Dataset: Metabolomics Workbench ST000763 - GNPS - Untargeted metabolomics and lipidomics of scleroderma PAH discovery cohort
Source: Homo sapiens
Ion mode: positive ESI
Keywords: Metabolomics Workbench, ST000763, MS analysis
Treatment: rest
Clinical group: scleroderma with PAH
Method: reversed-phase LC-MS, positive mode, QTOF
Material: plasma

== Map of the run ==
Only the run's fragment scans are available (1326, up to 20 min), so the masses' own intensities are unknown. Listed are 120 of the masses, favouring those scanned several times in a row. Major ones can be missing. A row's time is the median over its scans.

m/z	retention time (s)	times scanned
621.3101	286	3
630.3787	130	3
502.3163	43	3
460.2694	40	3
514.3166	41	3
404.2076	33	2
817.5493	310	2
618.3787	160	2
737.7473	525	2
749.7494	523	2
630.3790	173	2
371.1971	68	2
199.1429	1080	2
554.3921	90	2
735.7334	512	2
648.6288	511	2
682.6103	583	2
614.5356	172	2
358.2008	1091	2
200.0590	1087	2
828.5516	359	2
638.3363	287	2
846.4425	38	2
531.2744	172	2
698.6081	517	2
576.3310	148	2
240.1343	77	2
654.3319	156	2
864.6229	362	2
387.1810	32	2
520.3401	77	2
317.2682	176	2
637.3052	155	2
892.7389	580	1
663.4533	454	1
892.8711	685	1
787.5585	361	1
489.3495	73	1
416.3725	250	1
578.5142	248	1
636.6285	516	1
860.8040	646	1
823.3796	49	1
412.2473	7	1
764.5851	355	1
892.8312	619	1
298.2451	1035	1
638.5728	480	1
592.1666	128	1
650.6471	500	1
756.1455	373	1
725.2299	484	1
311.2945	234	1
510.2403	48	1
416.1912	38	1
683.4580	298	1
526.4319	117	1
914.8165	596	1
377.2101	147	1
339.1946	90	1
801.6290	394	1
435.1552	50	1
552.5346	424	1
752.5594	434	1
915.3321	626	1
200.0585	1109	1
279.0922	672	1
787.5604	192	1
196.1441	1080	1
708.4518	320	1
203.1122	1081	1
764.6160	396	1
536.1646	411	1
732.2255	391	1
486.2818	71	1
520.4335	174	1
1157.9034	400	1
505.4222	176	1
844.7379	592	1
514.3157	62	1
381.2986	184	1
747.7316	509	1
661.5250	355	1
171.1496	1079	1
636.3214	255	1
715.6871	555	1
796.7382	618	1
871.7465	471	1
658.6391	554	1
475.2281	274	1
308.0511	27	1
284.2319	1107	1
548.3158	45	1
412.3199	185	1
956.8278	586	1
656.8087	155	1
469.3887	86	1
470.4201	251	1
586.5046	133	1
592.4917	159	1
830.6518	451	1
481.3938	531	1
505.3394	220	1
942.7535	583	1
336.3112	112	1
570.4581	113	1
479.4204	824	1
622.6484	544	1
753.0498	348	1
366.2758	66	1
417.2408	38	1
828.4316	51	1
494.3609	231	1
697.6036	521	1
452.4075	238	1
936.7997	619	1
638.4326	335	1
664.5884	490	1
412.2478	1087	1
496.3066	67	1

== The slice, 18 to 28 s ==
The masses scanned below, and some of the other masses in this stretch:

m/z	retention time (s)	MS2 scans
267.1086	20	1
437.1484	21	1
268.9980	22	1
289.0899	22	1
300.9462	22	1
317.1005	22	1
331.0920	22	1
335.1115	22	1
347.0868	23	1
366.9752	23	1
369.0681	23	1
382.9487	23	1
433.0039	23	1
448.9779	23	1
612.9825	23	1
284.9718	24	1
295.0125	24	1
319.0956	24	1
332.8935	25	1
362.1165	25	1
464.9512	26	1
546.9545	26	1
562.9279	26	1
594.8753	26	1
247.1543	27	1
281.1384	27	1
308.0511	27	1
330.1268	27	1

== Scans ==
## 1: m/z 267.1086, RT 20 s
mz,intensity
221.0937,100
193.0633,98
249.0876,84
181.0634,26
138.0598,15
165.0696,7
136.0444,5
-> Composition C11H15N4O4+; not identified further. This scan alone may not settle the call.

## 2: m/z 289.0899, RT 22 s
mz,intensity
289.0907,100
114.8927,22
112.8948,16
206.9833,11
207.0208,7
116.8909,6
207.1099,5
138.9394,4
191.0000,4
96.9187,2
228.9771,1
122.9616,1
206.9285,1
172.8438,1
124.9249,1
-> Composition C11H14N4NaO4+; not identified further. This ion alone may not settle the call.

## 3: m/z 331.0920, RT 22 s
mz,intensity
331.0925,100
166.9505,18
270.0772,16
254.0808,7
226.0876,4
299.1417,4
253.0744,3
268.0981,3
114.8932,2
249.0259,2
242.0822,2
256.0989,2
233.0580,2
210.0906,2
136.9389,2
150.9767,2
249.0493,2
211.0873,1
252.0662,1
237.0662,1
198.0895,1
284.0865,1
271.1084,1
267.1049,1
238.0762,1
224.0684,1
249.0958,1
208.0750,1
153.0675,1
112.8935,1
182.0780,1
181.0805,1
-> Ion formula probably C16H15N2O6+. (p = 0.60).
Fragment ions:
  331.0925 C16H15N2O6+ precursor
  270.0772 C15H12NO4+ (loss of CH3NO2)
  254.0808 C15H12NO3+ (loss of CH3NO3)
  253.0744 C15H11NO3+•
  252.0662 C15H10NO3+ (loss of CH5NO3)
  249.0259 C11H7NO6+•
  242.0822 C14H12NO3+ (loss of C2H3NO3)
  237.0662 C14H9N2O2+ (loss of C2H6O4)
  226.0876 C14H12NO2+
  211.0873 C13H11N2O+
  210.0906 C14H12NO+
  208.0750 C14H10NO+
Ranked candidates for C16H14N2O6 [M+H]+:
  COC(=O)c1c(C)nc(C)c(C(=O)O)c1-c1ccccc1[N+](=O)[O-] (10%)
  other (90%)

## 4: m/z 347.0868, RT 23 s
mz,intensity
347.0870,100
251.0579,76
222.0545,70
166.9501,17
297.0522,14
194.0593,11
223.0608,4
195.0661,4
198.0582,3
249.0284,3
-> Tentatively COC(=O)c1c(C)nc(CO)c(C(=O)O)c1-c1ccccc1[N+](=O)[O-] or a related isomer (C16H14N2O7, [M+H]+). (p = 0.52). Class: Benzene and substituted derivatives.
Fragment ions:
  347.0870 C16H15N2O7+ precursor
  297.0522 C15H9N2O5+
  251.0579 C15H9NO3+•
  222.0545 C14H8NO2+
  195.0661 C10H11O4+
  194.0593 C13H8NO+
Ranked candidates for C16H14N2O7 [M+H]+:
  COC(=O)c1c(C)nc(CO)c(C(=O)O)c1-c1ccccc1[N+](=O)[O-] (35%)
  COC(=O)c1c(C)nc(CO)c(C(=O)O)c1-c1cccc([N+](=O)[O-])c1 (in silico) (4%)
  other (61%)

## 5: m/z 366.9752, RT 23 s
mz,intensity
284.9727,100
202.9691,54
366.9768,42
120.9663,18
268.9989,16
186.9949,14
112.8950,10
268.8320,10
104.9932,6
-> Likely inorganic or metal-containing ion. (p = 0.80)

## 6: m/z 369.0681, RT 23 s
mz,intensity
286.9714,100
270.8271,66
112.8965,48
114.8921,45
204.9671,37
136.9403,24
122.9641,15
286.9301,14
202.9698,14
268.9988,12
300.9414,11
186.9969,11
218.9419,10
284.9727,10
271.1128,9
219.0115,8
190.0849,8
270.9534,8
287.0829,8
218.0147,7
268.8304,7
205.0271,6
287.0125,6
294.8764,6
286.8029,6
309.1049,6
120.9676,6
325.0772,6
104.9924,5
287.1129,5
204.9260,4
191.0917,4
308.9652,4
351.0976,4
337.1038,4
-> Elutes with scan 4, and together they fit one molecule, C16H14N2O7, as [M+H]+ there and [M+Na]+ here. The ion is then C16H14N2NaO7+.

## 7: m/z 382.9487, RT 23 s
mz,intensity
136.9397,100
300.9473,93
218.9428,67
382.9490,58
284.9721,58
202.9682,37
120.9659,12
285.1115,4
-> Likely inorganic or metal-containing ion. (p = 0.80)

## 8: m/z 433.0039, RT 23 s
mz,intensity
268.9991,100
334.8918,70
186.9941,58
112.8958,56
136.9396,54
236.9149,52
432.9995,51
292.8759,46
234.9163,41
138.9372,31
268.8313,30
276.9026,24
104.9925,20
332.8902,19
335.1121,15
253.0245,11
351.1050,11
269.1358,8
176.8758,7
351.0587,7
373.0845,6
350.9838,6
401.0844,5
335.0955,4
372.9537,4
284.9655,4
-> Likely inorganic or metal-containing ion. (p = 0.80)

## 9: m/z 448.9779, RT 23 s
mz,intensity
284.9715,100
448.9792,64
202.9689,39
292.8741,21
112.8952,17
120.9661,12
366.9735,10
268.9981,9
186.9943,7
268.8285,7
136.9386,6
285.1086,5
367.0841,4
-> Likely inorganic or metal-containing ion. (p = 0.80)

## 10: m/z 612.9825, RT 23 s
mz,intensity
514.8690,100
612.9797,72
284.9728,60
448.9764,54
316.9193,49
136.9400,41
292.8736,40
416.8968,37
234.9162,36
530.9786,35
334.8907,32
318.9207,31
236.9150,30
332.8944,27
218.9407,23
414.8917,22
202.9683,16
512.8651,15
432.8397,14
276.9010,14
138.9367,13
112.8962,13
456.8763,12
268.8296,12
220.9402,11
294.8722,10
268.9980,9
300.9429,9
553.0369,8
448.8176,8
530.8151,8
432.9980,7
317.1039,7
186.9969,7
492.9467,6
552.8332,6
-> Likely inorganic or metal-containing ion. (p = 0.80)

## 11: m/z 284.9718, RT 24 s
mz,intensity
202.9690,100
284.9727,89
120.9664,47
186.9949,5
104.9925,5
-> Likely inorganic or metal-containing ion. (p = 0.80)

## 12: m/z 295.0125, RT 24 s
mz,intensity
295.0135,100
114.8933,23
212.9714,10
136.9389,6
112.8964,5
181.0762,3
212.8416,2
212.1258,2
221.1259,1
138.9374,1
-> Likely inorganic or metal-containing ion. (p = 0.80)

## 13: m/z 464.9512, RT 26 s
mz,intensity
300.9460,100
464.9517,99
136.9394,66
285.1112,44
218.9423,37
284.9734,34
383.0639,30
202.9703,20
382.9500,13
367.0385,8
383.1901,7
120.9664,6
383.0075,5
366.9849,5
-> Likely inorganic or metal-containing ion. (p = 0.80)

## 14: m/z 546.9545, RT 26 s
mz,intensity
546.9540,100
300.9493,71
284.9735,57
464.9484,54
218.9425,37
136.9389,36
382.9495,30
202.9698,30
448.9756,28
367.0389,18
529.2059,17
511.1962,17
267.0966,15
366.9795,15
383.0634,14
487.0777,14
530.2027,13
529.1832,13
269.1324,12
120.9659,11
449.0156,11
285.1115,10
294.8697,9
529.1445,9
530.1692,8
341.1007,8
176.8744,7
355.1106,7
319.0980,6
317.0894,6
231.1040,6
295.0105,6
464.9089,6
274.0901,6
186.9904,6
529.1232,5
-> Likely inorganic or metal-containing ion. (p = 0.80)

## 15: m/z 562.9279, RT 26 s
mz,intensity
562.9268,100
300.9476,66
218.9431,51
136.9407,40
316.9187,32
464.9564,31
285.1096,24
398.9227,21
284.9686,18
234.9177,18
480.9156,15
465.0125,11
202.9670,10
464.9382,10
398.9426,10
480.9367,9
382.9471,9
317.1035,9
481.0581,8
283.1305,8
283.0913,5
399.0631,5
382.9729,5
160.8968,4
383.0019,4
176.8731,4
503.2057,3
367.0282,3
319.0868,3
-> Likely inorganic or metal-containing ion. (p = 0.80)

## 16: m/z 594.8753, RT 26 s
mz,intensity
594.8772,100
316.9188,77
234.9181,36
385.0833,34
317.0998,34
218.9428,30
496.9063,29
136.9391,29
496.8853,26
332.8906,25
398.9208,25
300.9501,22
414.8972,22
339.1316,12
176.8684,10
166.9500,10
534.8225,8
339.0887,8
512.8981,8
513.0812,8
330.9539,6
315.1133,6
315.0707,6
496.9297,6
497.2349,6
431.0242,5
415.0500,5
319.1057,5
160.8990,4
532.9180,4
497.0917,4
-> Likely inorganic or metal-containing ion. (p = 0.80)

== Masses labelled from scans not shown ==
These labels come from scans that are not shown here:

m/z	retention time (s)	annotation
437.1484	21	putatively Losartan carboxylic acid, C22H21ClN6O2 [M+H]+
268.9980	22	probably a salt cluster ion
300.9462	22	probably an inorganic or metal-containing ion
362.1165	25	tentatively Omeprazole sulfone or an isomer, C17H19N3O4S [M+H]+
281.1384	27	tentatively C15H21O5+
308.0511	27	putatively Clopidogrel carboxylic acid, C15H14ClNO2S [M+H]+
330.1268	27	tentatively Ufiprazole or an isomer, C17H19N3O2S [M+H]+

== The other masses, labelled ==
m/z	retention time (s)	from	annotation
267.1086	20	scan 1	probably C11H15N4O4+
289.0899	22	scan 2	probably C11H14N4NaO4+
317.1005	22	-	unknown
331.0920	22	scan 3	tentatively C16H15N2O6+
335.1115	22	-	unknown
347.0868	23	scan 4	tentatively COC(=O)c1c(C)nc(CO)c(C(=O)O)c1-c1ccccc1[N+](=O)[O-] or an isomer, C16H14N2O7 [M+H]+
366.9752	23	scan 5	probably an inorganic or metal-containing ion
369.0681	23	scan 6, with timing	probably [M+Na]+ of the molecule that gives 347.0868 (C16H14N2O7)
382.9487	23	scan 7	probably an inorganic or metal-containing ion
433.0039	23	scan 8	probably an inorganic or metal-containing ion
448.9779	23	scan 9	probably an inorganic or metal-containing ion
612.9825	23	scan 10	probably an inorganic or metal-containing ion
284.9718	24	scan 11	probably an inorganic or metal-containing ion
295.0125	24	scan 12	probably an inorganic or metal-containing ion
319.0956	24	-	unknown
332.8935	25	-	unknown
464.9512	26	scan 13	probably an inorganic or metal-containing ion
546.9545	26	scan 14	probably an inorganic or metal-containing ion
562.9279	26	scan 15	probably an inorganic or metal-containing ion
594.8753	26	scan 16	probably an inorganic or metal-containing ion
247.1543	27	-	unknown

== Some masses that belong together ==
- At 23 s, 2 masses probably come from one molecule, tentatively COC(=O)c1c(C)nc(CO)c(C(=O)O)c1-c1ccccc1[N+](=O)[O-] or an isomer (C16H14N2O7): 347.0868 [M+H]+ and 369.0681 [M+Na]+.